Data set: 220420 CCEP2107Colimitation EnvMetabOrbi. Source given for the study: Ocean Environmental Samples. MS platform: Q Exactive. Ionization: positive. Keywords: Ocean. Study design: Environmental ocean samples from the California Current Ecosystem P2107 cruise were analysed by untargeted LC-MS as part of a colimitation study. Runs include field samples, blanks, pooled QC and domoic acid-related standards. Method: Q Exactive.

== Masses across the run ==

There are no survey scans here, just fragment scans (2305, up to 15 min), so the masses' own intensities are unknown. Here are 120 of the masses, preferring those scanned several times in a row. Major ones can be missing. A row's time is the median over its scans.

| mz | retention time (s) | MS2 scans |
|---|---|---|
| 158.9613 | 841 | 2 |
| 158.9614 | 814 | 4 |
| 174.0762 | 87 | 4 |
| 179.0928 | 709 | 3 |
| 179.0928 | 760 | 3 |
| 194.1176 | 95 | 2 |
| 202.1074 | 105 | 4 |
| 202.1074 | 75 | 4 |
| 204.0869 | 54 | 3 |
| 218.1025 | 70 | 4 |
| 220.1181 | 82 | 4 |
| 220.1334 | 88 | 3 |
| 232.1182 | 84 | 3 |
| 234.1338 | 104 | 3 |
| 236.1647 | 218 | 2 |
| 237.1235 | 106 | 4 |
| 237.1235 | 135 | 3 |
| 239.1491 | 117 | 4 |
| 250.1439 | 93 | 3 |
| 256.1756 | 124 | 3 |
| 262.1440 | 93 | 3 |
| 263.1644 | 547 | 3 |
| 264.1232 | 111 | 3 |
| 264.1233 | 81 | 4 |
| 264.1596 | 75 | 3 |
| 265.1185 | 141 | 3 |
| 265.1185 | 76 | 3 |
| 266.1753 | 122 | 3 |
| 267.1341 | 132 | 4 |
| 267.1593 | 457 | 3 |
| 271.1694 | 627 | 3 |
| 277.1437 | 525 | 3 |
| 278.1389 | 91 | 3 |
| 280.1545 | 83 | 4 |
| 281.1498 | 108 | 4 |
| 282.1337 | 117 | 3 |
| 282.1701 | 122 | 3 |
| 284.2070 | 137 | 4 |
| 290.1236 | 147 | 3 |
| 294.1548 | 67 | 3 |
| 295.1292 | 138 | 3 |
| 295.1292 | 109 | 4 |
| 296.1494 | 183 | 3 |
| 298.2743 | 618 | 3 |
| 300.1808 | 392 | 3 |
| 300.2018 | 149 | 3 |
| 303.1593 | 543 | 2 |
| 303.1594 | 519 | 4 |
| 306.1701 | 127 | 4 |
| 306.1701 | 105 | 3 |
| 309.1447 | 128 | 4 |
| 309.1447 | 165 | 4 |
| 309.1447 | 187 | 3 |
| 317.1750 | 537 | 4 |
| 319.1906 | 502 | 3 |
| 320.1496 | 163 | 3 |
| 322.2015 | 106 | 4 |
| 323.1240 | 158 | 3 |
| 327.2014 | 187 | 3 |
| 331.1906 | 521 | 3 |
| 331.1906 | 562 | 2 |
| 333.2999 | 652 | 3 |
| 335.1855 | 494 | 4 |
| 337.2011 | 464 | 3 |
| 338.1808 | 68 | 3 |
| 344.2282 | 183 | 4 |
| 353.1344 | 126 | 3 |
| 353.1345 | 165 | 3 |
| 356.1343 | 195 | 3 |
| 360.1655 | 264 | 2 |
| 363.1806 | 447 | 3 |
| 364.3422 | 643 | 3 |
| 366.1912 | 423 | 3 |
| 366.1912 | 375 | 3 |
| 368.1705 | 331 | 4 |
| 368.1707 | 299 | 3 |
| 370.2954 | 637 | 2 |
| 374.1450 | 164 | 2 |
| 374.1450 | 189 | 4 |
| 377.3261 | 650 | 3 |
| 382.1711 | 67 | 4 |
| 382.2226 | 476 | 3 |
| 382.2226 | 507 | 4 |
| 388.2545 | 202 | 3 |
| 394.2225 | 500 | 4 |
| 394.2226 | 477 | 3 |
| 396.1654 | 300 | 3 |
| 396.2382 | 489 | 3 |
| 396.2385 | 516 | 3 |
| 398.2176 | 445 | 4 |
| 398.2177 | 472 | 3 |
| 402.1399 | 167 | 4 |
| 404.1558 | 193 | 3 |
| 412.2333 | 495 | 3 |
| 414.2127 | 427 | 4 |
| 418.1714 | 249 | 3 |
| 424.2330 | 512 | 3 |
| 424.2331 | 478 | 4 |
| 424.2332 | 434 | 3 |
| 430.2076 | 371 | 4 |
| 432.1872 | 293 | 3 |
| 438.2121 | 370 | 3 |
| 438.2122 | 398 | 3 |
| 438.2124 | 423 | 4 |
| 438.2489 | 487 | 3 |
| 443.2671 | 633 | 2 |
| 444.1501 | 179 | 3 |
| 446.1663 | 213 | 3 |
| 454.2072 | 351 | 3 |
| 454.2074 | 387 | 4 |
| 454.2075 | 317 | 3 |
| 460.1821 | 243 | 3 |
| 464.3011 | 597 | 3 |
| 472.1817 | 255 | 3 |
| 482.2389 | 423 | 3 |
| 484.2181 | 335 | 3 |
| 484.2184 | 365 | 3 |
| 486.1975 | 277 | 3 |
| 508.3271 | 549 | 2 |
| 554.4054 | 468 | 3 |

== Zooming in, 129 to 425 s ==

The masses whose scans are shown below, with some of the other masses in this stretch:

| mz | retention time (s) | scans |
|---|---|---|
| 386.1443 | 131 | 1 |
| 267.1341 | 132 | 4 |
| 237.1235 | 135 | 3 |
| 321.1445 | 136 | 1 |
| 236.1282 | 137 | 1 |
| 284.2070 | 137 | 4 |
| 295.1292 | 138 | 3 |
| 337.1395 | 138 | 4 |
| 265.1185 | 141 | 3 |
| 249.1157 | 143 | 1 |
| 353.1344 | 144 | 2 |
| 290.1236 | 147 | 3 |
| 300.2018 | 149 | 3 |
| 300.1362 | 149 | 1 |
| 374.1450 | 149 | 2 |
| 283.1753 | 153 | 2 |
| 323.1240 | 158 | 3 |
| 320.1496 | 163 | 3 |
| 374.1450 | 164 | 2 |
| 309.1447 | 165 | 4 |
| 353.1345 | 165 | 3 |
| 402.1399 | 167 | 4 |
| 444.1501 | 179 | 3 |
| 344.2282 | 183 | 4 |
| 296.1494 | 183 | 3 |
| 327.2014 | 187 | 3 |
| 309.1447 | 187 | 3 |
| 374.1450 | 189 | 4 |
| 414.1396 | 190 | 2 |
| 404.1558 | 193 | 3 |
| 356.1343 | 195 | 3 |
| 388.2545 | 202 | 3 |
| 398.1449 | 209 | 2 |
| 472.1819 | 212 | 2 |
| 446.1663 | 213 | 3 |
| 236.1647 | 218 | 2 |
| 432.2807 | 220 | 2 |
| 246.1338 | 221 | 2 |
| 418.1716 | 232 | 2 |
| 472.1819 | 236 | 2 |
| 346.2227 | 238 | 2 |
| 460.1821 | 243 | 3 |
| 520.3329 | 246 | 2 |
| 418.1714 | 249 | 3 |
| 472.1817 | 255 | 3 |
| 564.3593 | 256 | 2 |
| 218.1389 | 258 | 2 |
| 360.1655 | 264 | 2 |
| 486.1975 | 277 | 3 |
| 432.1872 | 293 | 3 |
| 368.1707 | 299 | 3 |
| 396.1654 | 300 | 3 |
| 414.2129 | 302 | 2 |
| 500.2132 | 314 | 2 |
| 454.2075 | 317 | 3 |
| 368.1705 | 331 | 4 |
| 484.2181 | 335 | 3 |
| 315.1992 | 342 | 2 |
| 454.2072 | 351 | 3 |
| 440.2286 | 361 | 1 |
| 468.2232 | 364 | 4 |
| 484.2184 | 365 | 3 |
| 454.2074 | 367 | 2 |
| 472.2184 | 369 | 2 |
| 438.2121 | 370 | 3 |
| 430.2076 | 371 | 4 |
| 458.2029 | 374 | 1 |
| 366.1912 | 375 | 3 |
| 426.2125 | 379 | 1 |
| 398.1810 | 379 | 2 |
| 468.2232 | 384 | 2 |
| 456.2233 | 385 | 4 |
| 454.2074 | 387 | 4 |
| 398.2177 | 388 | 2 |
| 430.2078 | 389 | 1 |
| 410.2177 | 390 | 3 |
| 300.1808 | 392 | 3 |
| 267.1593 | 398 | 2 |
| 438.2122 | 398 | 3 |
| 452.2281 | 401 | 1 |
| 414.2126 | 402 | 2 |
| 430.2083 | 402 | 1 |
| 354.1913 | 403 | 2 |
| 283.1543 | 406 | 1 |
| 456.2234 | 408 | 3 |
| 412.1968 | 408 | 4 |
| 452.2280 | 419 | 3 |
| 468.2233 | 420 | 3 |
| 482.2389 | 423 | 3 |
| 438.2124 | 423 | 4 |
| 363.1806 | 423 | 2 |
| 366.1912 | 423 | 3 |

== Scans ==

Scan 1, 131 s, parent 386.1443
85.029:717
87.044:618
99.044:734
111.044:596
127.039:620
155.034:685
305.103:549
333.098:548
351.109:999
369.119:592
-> Ion C17H24NO9+, likely [M+NH4]+ of C17H20O9; structure open. (p = 0.97).
Peaks:
  369.119 C17H21O9+
  333.098 C17H17O7+
  305.103 C16H17O6+
  155.034 C7H7O4+
  127.039 C6H7O3+
  111.044 C6H7O2+
  99.044 C5H7O2+
  87.044 C4H7O2+
  85.029 C4H5O2+

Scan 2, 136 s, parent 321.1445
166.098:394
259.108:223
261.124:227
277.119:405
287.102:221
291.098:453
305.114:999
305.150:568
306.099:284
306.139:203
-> The ion is C16H21N2O5+. This scan alone may not settle the call. (p = 0.92).
Peaks:
  305.114 C15H17N2O5+
  291.098 C14H15N2O5+
  287.102 C15H15N2O4+
  277.119 C14H17N2O4+
  261.124 C14H17N2O3+
  259.108 C14H15N2O3+

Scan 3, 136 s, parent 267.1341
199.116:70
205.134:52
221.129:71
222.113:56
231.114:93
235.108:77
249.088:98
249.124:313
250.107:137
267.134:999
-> Ion C13H19N2O4+, likely [M+H]+ of C13H18N2O4; structure open. (p = 0.75).
Peaks:
  267.134 C13H19N2O4+ (precursor)
  250.107 C13H16NO4+
  249.124 C13H17N2O3+
  235.108 C12H15N2O3+
  231.114 C13H15N2O2+
  222.113 C12H16NO3+
  221.129 C12H17N2O2+
  205.134 C12H17N2O+

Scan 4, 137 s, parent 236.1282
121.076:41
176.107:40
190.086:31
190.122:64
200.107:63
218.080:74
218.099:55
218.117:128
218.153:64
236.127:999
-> Ion C13H18NO3+, likely [M+H]+ of C13H17NO3; structure open. (p = 0.82).
Peaks:
  236.127 C13H18NO3+ (precursor)
  218.117 C13H16NO2+
  200.107 C13H14NO+
  190.122 C12H16NO+
  190.086 C11H12NO2+
  176.107 C11H14NO+

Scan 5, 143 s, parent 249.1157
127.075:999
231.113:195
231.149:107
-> Fragments with one fitting formula: 127.075 C7H11O2+. Candidate ion formulas, none certain: C11H21O4S+ 0.36. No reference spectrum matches.

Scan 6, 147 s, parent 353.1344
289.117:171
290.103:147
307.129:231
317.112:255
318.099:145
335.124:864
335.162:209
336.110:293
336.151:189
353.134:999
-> Tentative composition C16H21N2O7+. (p = 0.60).
Peaks:
  353.134 C16H21N2O7+ (precursor)
  335.124 C16H19N2O6+
  307.129 C15H19N2O5+
  290.103 C15H16NO5+

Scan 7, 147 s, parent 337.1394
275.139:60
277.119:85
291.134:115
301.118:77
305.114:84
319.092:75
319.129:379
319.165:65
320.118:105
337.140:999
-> Ion C16H21N2O6+, likely [M+H]+ of C16H20N2O6; structure open. (p = 0.77).
Peaks:
  337.140 C16H21N2O6+ (precursor)
  319.129 C16H19N2O5+
  305.114 C15H17N2O5+
  301.118 C16H17N2O4+
  291.134 C15H19N2O4+
  277.119 C14H17N2O4+
  275.139 C15H19N2O3+

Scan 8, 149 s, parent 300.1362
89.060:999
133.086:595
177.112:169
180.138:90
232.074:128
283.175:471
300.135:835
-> Precursor loses C5H8 to 232.074. Fragments with one fitting formula: 89.060 C4H9O2+. Formula: undetermined. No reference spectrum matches.

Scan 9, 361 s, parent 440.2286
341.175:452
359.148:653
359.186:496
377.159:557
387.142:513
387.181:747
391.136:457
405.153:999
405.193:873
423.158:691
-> Ion C22H34NO8+, likely [M+NH4]+ of C22H30O8; structure open. (p = 0.94).
Peaks:
  387.181 C22H27O6+
  377.159 C20H25O7+
  359.186 C21H27O5+
  359.148 C20H23O6+
  341.175 C21H25O4+

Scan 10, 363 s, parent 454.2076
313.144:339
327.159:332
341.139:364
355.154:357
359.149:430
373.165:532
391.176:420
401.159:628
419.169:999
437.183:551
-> Ion C22H32NO9+, likely [M+NH4]+ of C22H28O9; structure open. (p = 0.96).
Peaks:
  391.176 C21H27O7+
  373.165 C21H25O6+
  359.149 C20H23O6+
  355.154 C21H23O5+
  341.139 C20H21O5+
  327.159 C20H23O4+
  313.144 C19H21O4+

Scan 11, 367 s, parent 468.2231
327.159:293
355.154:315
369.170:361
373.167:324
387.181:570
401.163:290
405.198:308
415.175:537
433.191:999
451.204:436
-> Ion C23H34NO9+, likely [M+NH4]+ of C23H30O9; structure open. (p = 0.94).
Peaks:
  415.175 C23H27O7+
  387.181 C22H27O6+
  369.170 C22H25O5+
  355.154 C21H23O5+
  327.159 C20H23O4+

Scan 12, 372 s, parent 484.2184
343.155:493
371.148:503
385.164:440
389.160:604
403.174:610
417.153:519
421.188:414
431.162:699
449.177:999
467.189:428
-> The ion is C23H34NO10+. (p = 1.00).
Peaks:
  389.160 C21H25O7+
  343.155 C20H23O5+

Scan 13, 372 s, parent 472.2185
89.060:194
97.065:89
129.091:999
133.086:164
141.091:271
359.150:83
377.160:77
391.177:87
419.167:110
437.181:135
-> Ion C22H34NO10+, likely [M+NH4]+ of C22H30O10; structure open. (p = 0.70).
Peaks:
  437.181 C22H29O9+
  377.160 C20H25O7+
  359.150 C20H23O6+
  141.091 C8H13O2+
  129.091 C7H13O2+
  97.065 C6H9O+
  89.060 C4H9O2+

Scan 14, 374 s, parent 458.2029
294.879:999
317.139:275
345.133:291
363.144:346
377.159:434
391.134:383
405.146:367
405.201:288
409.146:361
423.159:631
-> Ion C21H32NO10+, likely [M+NH4]+ of C21H28O10; structure open. (p = 0.92).
Peaks:
  377.159 C20H25O7+
  363.144 C19H23O7+
  345.133 C19H21O6+
  317.139 C18H21O5+

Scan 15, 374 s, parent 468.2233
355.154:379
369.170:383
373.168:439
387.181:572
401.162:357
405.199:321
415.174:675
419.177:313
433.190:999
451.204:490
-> The ion is C23H34NO9+. (p = 0.99).
Peaks:
  405.199 C18H31NO9+•
  387.181 C22H27O6+
  369.170 C22H25O5+
  355.154 C21H23O5+

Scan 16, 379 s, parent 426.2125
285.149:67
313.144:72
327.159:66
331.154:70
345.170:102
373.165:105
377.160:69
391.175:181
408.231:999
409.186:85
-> Ion C21H32NO8+, likely [M+NH4]+ of C21H28O8; structure open. Much of the strong signal is not assigned to this ion.

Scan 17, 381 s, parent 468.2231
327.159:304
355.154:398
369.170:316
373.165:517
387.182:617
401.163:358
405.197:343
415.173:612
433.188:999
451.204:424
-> Ion C23H34NO9+, likely [M+NH4]+ of C23H30O9; structure open. (p = 0.94).
Peaks:
  373.165 C21H25O6+
  369.170 C22H25O5+
  355.154 C21H23O5+
  327.159 C20H23O4+

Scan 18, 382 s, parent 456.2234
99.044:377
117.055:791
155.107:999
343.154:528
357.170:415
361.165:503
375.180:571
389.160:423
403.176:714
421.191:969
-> Ion C22H34NO9+, likely [M+NH4]+ of C22H30O9; structure open. (p = 0.89).
Peaks:
  403.176 C22H27O7+
  389.160 C21H25O7+
  375.180 C21H27O6+
  361.165 C20H25O6+
  357.170 C21H25O5+
  343.154 C20H23O5+
  155.107 C9H15O2+
  117.055 C5H9O3+
  99.044 C5H7O2+

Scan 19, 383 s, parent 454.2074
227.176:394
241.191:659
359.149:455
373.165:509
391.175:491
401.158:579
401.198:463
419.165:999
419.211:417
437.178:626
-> Ion C22H32NO9+, likely [M+NH4]+ of C22H28O9; structure open. (p = 0.95).
Peaks:
  391.175 C21H27O7+
  373.165 C21H25O6+
  359.149 C20H23O6+

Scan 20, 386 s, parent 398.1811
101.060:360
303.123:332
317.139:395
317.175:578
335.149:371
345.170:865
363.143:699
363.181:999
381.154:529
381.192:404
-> Ion C19H28NO8+, likely [M+NH4]+ of C19H24O8; structure open. (p = 0.96).
Peaks:
  381.154 C19H25O8+
  363.143 C19H23O7+
  335.149 C18H23O6+
  317.139 C18H21O5+
  303.123 C17H19O5+
  101.060 C5H9O2+

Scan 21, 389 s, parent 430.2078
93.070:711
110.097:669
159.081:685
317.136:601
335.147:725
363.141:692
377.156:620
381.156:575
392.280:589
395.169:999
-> The ion is C20H32NO9+. This scan alone may not settle the call.

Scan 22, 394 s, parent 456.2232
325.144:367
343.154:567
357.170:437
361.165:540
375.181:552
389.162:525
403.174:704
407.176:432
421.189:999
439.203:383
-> Ion C22H34NO9+, likely [M+NH4]+ of C22H30O9; structure open. (p = 0.94).
Peaks:
  375.181 C21H27O6+
  361.165 C20H25O6+
  357.170 C21H25O5+
  343.154 C20H23O5+
  325.144 C20H21O4+

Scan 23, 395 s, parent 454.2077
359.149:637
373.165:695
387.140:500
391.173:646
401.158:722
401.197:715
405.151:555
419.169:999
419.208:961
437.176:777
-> The ion is C22H32NO9+. (p = 1.00).
Peaks:
  373.165 C21H25O6+
  359.149 C20H23O6+

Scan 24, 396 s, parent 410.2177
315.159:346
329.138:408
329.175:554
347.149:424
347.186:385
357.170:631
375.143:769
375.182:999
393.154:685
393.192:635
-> Precursor loses NH3 to 393.192, H2O + NH3 to 375.182. Formula: undetermined. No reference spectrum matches.

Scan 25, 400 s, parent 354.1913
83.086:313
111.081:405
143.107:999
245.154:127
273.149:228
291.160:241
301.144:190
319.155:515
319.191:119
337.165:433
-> Ion C18H28NO6+, likely [M+NH4]+ of C18H24O6; structure open. This scan alone may not settle the call. (p = 0.93).
Peaks:
  337.165 C18H25O6+
  319.155 C18H23O5+
  301.144 C18H21O4+
  291.160 C17H23O4+
  273.149 C17H21O3+
  245.154 C16H21O2+
  143.107 C8H15O2+
  111.081 C7H11O+
  83.086 C6H11+

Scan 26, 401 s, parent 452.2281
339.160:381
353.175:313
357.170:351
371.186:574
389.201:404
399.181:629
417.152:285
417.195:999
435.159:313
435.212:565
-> Ion C23H34NO8+, likely [M+NH4]+ of C23H30O8; structure open. (p = 0.95).
Peaks:
  399.181 C23H27O6+
  371.186 C22H27O5+
  357.170 C21H25O5+
  353.175 C22H25O4+
  339.160 C21H23O4+

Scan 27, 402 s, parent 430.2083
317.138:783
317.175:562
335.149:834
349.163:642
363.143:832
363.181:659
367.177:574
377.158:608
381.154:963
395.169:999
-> The ion is C20H32NO9+. (p = 0.99).
Peaks:
  381.154 C19H25O8+
  363.143 C19H23O7+
  335.149 C18H23O6+
  317.175 C19H25O4+
  317.138 C18H21O5+

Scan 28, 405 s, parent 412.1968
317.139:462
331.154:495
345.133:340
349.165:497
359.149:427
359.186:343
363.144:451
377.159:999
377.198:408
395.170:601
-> Ion C20H30NO8+, likely [M+NH4]+ of C20H26O8; structure open. This scan alone may not settle the call. (p = 0.93).
Peaks:
  395.170 C20H27O8+
  377.159 C20H25O7+
  363.144 C19H23O7+
  359.149 C20H23O6+
  349.165 C19H25O6+
  345.133 C19H21O6+
  331.154 C19H23O5+
  317.139 C18H21O5+

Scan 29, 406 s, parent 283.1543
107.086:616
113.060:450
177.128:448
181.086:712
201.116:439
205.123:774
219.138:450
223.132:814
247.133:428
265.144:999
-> Ion C15H23O5+, likely [M+H]+ of C15H22O5; structure open. (p = 0.86).
Peaks:
  265.144 C15H21O4+
  247.133 C15H19O3+
  223.132 C13H19O3+
  219.138 C14H19O2+
  205.123 C13H17O2+
  181.086 C10H13O3+
  177.128 C12H17O+
  113.060 C6H9O2+
  107.086 C8H11+

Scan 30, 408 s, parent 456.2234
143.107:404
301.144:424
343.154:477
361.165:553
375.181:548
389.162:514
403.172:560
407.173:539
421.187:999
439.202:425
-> Ion C22H34NO9+, likely [M+NH4]+ of C22H30O9; structure open. (p = 0.96).
Peaks:
  375.181 C21H27O6+
  361.165 C20H25O6+
  343.154 C20H23O5+
  143.107 C8H15O2+

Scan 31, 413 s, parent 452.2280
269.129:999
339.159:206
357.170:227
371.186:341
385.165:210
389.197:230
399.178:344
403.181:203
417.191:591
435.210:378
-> Ion C23H34NO8+, likely [M+NH4]+ of C23H30O8; structure open. (p = 0.95).
Peaks:
  417.191 C23H29O7+
  385.165 C22H25O6+
  371.186 C22H27O5+
  357.170 C21H25O5+
  339.159 C21H23O4+

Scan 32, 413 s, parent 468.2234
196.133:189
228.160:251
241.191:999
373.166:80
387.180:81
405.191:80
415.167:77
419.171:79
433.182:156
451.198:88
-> The ion is C23H34NO9+.

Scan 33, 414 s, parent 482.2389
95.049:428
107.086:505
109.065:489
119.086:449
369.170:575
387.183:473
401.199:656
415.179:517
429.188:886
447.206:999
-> The ion is C24H36NO9+. (p = 0.99).
Peaks:
  369.170 C22H25O5+
  119.086 C9H11+
  109.065 C7H9O+
  107.086 C8H11+
  95.049 C6H7O+

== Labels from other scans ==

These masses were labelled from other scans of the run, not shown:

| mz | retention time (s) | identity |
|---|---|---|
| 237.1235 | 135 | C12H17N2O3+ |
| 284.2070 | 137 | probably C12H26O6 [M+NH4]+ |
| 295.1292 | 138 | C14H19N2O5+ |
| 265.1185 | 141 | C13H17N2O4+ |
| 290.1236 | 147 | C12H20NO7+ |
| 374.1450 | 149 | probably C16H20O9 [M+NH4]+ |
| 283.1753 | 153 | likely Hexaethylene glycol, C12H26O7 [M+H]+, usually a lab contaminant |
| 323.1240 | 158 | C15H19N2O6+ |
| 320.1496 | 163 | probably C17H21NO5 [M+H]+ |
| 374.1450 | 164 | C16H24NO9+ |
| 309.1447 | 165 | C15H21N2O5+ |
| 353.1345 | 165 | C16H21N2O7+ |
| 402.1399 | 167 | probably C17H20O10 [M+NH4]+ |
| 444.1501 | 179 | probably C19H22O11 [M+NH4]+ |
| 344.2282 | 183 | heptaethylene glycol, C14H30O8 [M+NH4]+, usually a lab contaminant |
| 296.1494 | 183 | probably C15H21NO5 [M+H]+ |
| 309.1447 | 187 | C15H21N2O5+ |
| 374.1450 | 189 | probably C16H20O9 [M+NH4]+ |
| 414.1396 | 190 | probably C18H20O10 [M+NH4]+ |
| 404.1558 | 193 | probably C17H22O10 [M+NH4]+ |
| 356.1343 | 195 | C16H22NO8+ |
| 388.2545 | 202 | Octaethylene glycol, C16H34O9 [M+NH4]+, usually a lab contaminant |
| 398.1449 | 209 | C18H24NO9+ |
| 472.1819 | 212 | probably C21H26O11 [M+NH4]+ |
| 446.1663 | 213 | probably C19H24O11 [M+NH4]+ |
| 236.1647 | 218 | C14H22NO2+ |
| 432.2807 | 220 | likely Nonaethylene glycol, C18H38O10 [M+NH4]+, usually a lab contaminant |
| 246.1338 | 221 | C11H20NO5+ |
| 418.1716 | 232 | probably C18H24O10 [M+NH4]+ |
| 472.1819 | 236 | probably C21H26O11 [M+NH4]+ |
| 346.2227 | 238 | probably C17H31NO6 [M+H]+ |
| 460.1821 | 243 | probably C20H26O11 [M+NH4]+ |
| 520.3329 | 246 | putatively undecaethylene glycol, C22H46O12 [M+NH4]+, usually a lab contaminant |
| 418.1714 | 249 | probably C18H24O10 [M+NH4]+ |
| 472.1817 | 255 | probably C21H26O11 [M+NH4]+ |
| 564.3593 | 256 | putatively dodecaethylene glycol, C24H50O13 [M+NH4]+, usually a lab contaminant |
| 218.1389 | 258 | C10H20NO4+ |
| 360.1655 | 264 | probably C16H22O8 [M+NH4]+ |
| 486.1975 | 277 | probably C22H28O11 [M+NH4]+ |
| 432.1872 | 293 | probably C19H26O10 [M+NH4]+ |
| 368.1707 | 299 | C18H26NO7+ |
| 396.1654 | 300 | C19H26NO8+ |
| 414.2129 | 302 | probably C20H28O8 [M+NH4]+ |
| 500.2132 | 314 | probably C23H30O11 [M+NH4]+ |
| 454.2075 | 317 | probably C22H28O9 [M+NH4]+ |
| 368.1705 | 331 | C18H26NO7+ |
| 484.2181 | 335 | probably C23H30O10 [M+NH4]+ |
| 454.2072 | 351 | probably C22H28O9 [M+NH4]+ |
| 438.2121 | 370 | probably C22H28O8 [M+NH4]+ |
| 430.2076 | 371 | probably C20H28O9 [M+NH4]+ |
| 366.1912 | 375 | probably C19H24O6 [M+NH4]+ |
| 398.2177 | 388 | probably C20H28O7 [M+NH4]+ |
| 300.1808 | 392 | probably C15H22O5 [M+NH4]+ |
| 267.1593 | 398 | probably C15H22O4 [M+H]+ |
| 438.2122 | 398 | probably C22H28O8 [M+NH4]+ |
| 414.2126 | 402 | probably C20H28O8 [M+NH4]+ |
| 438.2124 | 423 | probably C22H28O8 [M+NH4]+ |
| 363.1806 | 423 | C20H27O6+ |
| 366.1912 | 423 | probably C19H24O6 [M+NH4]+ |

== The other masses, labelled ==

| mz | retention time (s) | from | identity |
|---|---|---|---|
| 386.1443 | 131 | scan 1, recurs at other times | probably C17H20O9 [M+NH4]+ (perhaps background, or a peak's tail) |
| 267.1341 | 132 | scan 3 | probably C13H18N2O4 [M+H]+ |
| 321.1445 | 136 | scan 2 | probably C16H21N2O5+ |
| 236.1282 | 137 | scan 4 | probably C13H17NO3 [M+H]+ |
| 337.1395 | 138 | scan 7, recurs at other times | probably C16H20N2O6 [M+H]+ (perhaps background, or a peak's tail) |
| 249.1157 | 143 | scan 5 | not assigned |
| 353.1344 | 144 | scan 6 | tentatively C16H21N2O7+ |
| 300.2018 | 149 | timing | probably [M+NH4]+ of the molecule that gives 283.1753 (likely Hexaethylene glycol), usually a lab contaminant |
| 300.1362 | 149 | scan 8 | not assigned |
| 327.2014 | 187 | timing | probably [M+H]+ of the molecule that gives 344.2282 (heptaethylene glycol), usually a lab contaminant |
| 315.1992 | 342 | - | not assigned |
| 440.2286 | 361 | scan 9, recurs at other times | probably C22H30O8 [M+NH4]+ (perhaps background, or a peak's tail) |
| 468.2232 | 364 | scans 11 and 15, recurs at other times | probably C23H30O9 [M+NH4]+ (perhaps background, or a peak's tail) |
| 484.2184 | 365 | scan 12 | C23H34NO10+ |
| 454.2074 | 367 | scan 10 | probably C22H28O9 [M+NH4]+ |
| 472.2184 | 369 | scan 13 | probably C22H30O10 [M+NH4]+ |
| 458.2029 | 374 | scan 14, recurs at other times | probably C21H28O10 [M+NH4]+ (perhaps background, or a peak's tail) |
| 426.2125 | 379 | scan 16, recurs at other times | probably C21H28O8 [M+NH4]+ (the spectrum may be mixed) (perhaps background, or a peak's tail) |
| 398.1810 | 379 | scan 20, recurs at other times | probably C19H24O8 [M+NH4]+ (perhaps background, or a peak's tail) |
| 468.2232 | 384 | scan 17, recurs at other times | probably C23H30O9 [M+NH4]+ (perhaps background, or a peak's tail) |
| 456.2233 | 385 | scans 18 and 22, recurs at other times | probably C22H30O9 [M+NH4]+ (perhaps background, or a peak's tail) |
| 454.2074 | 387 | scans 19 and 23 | probably C22H28O9 [M+NH4]+ |
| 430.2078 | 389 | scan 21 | probably C20H32NO9+ |
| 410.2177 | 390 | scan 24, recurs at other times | not assigned (perhaps background, or a peak's tail) |
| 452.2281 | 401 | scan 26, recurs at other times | probably C23H30O8 [M+NH4]+ (perhaps background, or a peak's tail) |
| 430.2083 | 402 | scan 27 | C20H32NO9+ |
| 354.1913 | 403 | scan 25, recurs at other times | probably C18H24O6 [M+NH4]+ (perhaps background, or a peak's tail) |
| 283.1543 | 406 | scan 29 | probably C15H22O5 [M+H]+ |
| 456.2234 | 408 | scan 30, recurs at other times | probably C22H30O9 [M+NH4]+ (perhaps background, or a peak's tail) |
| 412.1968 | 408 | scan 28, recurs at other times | probably C20H26O8 [M+NH4]+ (perhaps background, or a peak's tail) |
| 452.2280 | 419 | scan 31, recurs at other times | probably C23H30O8 [M+NH4]+ (perhaps background, or a peak's tail) |
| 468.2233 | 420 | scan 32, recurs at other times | probably C23H34NO9+ (perhaps background, or a peak's tail) |
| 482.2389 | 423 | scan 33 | C24H36NO9+ |

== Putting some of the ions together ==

- At 153 s, 2 masses probably come from one molecule, likely Hexaethylene glycol (C12H26O7), usually a lab contaminant: 283.1753 [M+H]+ and 300.2018 [M+NH4]+.
- At 183 s, 2 masses probably come from one molecule, heptaethylene glycol (C14H30O8), usually a lab contaminant: 344.2282 [M+NH4]+ and 327.2014 [M+H]+.